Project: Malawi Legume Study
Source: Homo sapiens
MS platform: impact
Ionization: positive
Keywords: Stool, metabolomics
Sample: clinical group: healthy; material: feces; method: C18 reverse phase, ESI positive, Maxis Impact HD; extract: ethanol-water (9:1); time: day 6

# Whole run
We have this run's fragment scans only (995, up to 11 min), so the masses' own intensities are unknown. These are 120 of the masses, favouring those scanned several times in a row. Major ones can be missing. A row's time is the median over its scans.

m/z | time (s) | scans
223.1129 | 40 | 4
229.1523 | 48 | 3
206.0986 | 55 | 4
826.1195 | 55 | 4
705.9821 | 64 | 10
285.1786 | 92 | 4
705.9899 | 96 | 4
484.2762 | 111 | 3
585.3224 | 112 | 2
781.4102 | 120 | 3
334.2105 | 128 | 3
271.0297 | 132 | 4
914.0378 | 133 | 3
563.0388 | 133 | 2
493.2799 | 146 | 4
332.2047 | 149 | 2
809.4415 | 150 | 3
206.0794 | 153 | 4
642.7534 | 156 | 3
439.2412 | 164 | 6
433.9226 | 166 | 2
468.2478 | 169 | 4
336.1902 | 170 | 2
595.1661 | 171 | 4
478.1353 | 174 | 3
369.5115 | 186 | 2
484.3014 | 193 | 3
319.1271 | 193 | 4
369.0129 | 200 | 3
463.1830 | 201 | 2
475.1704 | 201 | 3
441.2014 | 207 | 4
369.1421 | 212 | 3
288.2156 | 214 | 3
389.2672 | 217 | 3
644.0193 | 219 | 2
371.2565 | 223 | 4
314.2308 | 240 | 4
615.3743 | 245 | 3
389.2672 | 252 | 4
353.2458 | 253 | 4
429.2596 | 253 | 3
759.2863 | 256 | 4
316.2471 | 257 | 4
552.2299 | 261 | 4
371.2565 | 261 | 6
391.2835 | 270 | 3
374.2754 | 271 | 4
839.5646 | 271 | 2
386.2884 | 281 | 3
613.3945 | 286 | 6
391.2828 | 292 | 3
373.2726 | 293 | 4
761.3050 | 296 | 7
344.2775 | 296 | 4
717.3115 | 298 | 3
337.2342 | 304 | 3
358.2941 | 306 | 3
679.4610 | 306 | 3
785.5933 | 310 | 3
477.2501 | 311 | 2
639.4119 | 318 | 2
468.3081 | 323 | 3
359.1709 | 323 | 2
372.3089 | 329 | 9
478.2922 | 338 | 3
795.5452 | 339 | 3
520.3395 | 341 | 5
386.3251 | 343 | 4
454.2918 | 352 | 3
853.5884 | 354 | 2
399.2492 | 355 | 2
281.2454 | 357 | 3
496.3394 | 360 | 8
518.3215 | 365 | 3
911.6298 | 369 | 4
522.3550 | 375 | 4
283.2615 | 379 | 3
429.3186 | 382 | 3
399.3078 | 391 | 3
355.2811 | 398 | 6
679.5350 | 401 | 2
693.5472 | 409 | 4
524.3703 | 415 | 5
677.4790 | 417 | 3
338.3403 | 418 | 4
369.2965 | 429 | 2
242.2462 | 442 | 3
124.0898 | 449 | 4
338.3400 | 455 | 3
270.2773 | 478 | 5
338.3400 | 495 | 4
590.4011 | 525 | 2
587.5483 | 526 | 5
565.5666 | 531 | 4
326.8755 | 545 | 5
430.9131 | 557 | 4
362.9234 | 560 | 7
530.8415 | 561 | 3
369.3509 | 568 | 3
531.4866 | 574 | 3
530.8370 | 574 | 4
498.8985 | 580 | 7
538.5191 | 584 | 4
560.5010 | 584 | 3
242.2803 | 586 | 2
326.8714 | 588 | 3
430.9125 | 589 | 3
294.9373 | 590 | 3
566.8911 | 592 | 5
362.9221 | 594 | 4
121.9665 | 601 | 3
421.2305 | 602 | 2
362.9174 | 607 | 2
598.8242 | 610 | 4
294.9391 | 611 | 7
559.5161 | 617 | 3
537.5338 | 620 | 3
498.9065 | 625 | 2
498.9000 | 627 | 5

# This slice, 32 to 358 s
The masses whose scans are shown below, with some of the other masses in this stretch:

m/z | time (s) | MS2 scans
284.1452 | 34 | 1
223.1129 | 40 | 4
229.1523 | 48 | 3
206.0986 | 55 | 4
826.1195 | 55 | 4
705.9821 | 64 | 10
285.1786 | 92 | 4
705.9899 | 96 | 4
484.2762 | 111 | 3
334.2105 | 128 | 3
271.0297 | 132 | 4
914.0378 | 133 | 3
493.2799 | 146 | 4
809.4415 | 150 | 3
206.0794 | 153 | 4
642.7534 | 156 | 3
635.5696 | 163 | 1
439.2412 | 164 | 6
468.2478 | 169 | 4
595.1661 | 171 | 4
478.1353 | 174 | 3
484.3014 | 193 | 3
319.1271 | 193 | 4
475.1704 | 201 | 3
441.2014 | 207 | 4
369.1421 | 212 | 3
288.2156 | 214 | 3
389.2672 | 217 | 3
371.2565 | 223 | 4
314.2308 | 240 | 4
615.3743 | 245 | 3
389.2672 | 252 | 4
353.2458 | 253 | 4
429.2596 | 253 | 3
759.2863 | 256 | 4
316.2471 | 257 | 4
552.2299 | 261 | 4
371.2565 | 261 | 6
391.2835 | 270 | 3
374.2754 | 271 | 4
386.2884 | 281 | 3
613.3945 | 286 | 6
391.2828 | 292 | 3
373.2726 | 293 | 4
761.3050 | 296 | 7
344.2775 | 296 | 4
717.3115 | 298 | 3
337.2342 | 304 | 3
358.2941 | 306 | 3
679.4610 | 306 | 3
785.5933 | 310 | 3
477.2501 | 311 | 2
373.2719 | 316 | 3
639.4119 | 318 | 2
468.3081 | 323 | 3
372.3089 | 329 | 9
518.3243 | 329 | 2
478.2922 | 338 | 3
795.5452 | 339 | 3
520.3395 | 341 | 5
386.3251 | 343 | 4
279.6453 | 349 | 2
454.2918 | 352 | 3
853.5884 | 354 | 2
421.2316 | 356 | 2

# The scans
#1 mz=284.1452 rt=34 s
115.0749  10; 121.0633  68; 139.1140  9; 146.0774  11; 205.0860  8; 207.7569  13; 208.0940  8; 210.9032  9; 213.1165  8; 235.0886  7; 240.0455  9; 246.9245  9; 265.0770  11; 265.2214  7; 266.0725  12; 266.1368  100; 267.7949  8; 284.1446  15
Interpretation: Tentative composition C12H23NNaO5+. This ion alone may not settle the call.
Peak assignments: m/z 115.0749 C6H11O2+ loss of C6H12NNaO3; m/z 121.0633 C6H10NaO+ loss of C6H13NO4; m/z 208.0940 C9H15NNaO3+ loss of C3H8O2; m/z 266.1368 C12H21NNaO4+ loss of H2O; m/z 284.1446 precursor

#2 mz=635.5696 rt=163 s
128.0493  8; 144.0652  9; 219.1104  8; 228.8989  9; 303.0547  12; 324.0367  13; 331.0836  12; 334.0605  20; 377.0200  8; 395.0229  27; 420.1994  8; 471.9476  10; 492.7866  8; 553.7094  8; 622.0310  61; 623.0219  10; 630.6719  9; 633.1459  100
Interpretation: Fragments with one fitting formula: 144.0652 C6H10NO3+, 128.0493 C9H6N+.

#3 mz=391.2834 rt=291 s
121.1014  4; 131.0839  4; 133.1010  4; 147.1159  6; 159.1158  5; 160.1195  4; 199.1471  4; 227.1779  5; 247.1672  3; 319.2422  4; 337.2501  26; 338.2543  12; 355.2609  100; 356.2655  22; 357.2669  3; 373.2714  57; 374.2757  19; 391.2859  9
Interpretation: Level 3: C24H38O4 | [M+H]+ | 3a,7k-chenodeoxy-cholic-acid or isomer | CC(CCC(=O)O)C1CCC2C3C(=O)CC4CC(O)CCC4(C)C3CCC12C.
Peak assignments: m/z 159.1158 C12H15+; m/z 199.1471 C15H19+ loss of C9H20O4; m/z 227.1779 C17H23+ loss of C7H16O4; m/z 319.2422 C24H31+; m/z 337.2501 C24H33O+ loss of 3 H2O; m/z 355.2609 C24H35O2+ loss of 2 H2O; m/z 373.2714 C24H37O3+ loss of H2O; m/z 391.2859 precursor

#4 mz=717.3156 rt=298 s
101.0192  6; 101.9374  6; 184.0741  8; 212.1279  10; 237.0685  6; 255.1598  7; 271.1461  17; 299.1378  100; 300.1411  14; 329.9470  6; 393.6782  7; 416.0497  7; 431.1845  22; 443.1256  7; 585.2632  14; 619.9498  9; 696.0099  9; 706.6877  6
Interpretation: Tentative composition C38H45N4O10+. This scan alone may not settle the call.
Peak assignments: m/z 212.1279 C11H18NO3+; m/z 299.1378 C17H19N2O3+; m/z 443.1256 C25H19N2O6+
Chance of each structure for C38H44N4O10 [M+H]+: C=CC1=C(C)C(=Cc2[nH]c(Cc3[nH]c(C=C4NC(=O)C(C)=C4C=C)c(C)c3CCC(=O)O)c(CCC(=O)OC3OCC(O)C(O)C3O)c2C)NC1=O (0.25); not listed (0.75)

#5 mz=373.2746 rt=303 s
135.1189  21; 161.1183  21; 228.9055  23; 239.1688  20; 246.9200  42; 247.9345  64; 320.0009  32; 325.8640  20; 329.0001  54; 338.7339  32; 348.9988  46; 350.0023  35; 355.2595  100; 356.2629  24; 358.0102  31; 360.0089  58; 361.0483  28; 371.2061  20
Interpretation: Elutes with scan 3, and together they fit one molecule, C24H38O4, as [M+H]+ there and [M+H-H2O]+ here. That would make the ion C24H37O3+.

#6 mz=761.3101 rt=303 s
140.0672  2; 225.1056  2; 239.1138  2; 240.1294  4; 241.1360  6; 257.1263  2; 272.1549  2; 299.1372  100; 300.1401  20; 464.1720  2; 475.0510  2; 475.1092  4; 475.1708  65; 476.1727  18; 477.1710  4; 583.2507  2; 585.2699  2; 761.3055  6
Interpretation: Tentative composition C39H45N4O12+.

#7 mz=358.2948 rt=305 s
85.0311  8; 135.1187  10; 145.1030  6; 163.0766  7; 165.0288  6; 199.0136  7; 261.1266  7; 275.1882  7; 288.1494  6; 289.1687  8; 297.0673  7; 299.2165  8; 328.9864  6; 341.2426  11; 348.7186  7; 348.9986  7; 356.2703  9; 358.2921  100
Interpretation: Tentative composition C20H40NO4+. This scan alone may not settle the call.

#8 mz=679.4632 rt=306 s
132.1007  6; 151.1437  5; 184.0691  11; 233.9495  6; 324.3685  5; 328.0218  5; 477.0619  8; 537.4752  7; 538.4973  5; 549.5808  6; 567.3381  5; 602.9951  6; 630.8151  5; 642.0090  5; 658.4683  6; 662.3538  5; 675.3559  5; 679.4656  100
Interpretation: Tentative composition C33H68NaO12+. This ion alone may not settle the call.

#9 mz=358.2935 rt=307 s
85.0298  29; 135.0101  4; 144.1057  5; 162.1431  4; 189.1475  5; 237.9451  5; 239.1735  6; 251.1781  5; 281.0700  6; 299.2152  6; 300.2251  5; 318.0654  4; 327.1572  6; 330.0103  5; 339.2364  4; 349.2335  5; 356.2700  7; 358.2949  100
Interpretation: Tentative composition C20H40NO4+. This scan alone may not settle the call.

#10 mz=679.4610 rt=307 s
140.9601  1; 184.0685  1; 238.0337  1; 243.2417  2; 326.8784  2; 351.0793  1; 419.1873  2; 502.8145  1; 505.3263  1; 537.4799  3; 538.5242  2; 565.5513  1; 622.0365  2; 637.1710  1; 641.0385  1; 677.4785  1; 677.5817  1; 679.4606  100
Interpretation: Tentative composition C33H68NaO12+. This ion alone may not settle the call.

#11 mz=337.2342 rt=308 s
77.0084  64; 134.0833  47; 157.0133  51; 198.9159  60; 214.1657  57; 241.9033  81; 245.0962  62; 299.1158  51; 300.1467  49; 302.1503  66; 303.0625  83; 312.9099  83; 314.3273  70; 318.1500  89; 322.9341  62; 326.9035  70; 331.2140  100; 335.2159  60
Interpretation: Ion formula C18H34NaO4+; adduct and structure open. This ion alone may not settle the call.

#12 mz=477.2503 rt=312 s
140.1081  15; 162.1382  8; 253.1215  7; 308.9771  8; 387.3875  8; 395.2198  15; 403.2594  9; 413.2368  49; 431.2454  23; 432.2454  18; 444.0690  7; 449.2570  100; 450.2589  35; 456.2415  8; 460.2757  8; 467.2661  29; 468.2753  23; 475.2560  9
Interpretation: Mass differences fit CO to 449.2570, CH2O2 to 431.2454. Fragments with one fitting formula: 140.1081 C8H14NO+.

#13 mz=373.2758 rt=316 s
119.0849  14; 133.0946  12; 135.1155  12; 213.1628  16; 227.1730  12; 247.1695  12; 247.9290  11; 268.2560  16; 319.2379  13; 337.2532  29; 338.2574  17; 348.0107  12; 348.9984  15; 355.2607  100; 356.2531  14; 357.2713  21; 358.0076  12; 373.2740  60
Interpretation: Tentative composition C24H37O3+.

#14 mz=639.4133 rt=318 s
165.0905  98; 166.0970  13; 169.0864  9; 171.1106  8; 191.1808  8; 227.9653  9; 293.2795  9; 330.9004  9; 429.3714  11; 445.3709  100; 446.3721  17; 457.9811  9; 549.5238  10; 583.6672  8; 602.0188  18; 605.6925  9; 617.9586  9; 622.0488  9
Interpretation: Tentative composition C35H59O10+.
Peak assignments: m/z 165.0905 C10H13O2+; m/z 169.0864 C9H13O3+; m/z 191.1808 C14H23+; m/z 429.3714 C29H49O2+; m/z 445.3709 C29H49O3+ loss of C6H10O7

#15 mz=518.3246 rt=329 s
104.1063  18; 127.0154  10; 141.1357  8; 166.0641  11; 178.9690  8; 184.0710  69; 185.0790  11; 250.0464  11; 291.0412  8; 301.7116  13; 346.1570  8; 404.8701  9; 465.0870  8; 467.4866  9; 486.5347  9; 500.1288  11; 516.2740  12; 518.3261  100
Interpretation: C26H49NO7P+; most likely C26H48NO7P as [M+H]+. No structure assigned.

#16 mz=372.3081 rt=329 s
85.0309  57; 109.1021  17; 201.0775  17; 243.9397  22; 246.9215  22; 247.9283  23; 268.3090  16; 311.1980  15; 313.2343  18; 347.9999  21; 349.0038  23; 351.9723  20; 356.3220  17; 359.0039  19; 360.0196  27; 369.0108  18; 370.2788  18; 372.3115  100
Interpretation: Tentative composition C21H42NO4+. This scan alone may not settle the call. Some main peaks are unassigned, so the spectrum may be mixed.

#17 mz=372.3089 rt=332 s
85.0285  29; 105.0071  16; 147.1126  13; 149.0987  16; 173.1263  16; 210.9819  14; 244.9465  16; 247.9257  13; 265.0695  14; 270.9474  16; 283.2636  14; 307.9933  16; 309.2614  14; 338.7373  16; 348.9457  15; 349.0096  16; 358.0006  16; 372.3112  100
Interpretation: Ion formula C21H42NO4+; adduct and structure open. This scan alone may not settle the call. Some main peaks are unassigned, so the spectrum may be mixed.

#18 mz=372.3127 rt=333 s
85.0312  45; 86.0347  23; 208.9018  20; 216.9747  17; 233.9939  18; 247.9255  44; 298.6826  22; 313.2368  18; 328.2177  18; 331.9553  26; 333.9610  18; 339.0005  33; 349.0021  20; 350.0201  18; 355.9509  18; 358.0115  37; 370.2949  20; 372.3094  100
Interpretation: Tentative composition C21H42NO4+. This scan alone may not settle the call. Some main peaks are unassigned, so the spectrum may be mixed.

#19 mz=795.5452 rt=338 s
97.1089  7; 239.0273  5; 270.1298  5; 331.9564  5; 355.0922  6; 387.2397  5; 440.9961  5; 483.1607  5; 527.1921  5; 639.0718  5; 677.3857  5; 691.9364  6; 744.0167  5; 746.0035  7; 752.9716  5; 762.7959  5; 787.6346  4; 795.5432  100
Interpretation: Tentative composition C39H80NaO14+. This ion alone may not settle the call.

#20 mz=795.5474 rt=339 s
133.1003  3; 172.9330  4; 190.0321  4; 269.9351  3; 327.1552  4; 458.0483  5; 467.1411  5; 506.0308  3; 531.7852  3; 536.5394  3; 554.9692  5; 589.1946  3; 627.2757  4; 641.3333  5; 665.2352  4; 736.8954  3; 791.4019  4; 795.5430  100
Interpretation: Tentative composition C39H80NaO14+. This ion alone may not settle the call.

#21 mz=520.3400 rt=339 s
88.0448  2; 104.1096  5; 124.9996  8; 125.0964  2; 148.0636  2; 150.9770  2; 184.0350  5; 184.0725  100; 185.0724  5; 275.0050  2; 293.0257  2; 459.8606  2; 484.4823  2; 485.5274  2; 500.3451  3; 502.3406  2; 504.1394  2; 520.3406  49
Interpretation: C26H51NO7P+; most likely C26H50NO7P as [M+H]+. No structure assigned. Likely class: Glycerophospholipids.
Peak assignments: m/z 124.9996 C2H6O4P+; m/z 184.0725 C5H15NO4P+; m/z 520.3406 precursor

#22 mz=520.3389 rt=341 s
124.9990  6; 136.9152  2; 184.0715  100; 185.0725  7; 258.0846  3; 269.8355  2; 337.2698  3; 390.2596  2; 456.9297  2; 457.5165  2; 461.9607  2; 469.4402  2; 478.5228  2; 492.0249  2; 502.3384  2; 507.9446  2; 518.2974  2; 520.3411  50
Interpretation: Ion formula C26H51NO7P+; adduct and structure open. This scan alone may not settle the call.

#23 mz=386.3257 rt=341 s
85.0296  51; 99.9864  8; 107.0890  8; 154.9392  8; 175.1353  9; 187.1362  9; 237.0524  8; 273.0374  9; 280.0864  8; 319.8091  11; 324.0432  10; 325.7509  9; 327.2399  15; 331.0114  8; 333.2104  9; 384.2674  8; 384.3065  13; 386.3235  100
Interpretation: Tentative composition C22H44NO4+.

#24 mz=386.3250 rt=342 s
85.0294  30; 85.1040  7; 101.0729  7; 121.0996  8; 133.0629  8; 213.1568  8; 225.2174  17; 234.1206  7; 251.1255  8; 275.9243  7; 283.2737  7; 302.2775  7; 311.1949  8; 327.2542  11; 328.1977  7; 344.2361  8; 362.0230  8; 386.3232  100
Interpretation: Tentative composition C22H44NO4+. This scan alone may not settle the call.

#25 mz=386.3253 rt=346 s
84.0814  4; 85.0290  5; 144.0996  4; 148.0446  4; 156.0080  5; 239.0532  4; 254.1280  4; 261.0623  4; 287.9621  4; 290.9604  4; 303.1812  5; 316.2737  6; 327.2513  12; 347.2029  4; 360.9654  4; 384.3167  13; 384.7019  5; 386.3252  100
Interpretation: Tentative composition C22H44NO4+. This scan alone may not settle the call.

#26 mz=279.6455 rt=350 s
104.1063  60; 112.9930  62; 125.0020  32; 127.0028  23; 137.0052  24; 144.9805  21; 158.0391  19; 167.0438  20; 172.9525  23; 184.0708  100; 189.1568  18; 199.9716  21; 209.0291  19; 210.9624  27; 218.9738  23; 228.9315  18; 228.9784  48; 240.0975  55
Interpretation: No annotation.

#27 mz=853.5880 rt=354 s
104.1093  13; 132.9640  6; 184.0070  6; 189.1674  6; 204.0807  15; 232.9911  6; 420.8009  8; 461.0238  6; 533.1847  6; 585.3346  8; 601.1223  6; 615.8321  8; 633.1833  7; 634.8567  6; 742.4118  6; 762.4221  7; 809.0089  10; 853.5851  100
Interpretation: Tentative composition C42H86NaO15+. This ion alone may not settle the call.

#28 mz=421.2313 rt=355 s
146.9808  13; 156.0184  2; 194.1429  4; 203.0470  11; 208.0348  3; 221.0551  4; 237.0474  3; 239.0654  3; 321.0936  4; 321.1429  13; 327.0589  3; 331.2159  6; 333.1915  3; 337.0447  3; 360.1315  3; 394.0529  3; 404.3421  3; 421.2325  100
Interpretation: Tentatively Tri(butoxyethyl)phosphate, CCCCOCCOP(=O)(OCCOCCCC)OCCOCCCC (C18H39O7P, [M+Na]+). Likely class: Organic phosphoric acids and derivatives.
Peak assignments: m/z 146.9808 C2H5NaO4P+; m/z 221.0551 C6H15NaO5P+; m/z 239.0654 C6H17NaO6P+ loss of C12H22O; m/z 321.1429 C12H27NaO6P+ loss of C6H12O; m/z 421.2325 precursor
Chance of each structure for C18H39O7P [M+Na]+: Tri(butoxyethyl)phosphate, CCCCOCCOP(=O)(OCCOCCCC)OCCOCCCC (0.65); not listed (0.35)

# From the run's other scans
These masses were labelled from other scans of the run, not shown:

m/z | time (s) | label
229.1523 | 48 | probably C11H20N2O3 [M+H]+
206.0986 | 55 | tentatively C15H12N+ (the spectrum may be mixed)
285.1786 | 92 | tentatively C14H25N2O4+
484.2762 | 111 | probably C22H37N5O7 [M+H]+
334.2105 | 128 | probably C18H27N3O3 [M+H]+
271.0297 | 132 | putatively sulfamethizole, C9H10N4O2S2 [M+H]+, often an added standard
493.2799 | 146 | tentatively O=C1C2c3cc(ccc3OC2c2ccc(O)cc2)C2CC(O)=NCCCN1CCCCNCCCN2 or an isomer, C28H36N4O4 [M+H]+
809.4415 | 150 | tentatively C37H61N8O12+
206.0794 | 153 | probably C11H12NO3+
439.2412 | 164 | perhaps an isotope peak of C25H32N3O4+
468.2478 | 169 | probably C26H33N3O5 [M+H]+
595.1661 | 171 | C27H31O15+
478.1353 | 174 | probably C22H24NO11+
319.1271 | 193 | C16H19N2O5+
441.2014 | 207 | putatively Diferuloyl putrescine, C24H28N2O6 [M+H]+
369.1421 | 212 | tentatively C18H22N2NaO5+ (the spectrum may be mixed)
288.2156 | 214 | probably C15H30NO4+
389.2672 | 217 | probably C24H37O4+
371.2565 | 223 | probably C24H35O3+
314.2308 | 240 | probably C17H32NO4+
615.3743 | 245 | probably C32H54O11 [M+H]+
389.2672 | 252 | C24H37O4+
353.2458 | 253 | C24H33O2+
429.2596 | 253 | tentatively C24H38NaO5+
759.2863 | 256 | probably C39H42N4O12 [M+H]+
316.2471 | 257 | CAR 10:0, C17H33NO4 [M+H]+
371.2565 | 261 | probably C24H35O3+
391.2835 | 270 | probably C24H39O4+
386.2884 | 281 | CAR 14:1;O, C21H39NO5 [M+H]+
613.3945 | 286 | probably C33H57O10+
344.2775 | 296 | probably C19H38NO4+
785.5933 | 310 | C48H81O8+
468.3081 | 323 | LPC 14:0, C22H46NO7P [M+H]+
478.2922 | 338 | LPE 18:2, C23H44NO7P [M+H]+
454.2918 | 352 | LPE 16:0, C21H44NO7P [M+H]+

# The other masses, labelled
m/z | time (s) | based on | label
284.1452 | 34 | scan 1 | tentatively C12H23NNaO5+
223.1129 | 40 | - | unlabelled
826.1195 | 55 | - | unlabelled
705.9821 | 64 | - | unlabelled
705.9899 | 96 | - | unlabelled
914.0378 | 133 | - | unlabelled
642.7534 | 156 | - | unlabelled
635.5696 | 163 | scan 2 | unlabelled
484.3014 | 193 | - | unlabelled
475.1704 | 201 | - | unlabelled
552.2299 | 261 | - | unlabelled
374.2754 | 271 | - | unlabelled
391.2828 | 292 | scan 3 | tentatively 3a,7k-chenodeoxy-cholic-acid or an isomer, C24H38O4 [M+H]+
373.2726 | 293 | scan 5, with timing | probably [M+H-H2O]+ of the molecule that gives 391.2828 (tentatively 3a,7k-chenodeoxy-cholic-acid or an isomer)
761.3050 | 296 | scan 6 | tentatively C39H45N4O12+
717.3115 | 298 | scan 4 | tentatively C38H45N4O10+
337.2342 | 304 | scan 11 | probably C18H34NaO4+
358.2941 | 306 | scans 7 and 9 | tentatively C20H40NO4+
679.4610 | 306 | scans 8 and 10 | tentatively C33H68NaO12+
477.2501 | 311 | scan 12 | unlabelled
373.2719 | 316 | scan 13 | tentatively C24H37O3+
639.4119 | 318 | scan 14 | tentatively C35H59O10+
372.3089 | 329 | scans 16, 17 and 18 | tentatively C21H42NO4+ (the spectrum may be mixed)
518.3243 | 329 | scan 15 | probably C26H48NO7P [M+H]+
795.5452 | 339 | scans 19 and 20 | tentatively C39H80NaO14+
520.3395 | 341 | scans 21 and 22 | probably C26H50NO7P [M+H]+
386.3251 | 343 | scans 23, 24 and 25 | tentatively C22H44NO4+
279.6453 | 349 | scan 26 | unlabelled
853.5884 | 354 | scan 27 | tentatively C42H86NaO15+
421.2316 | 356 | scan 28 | tentatively Tri(butoxyethyl)phosphate, C18H39O7P [M+Na]+, usually a lab contaminant

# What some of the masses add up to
- At 292 s, 2 masses probably come from one molecule, tentatively 3a,7k-chenodeoxy-cholic-acid or an isomer (C24H38O4): 391.2828 [M+H]+ and 373.2726 [M+H-H2O]+.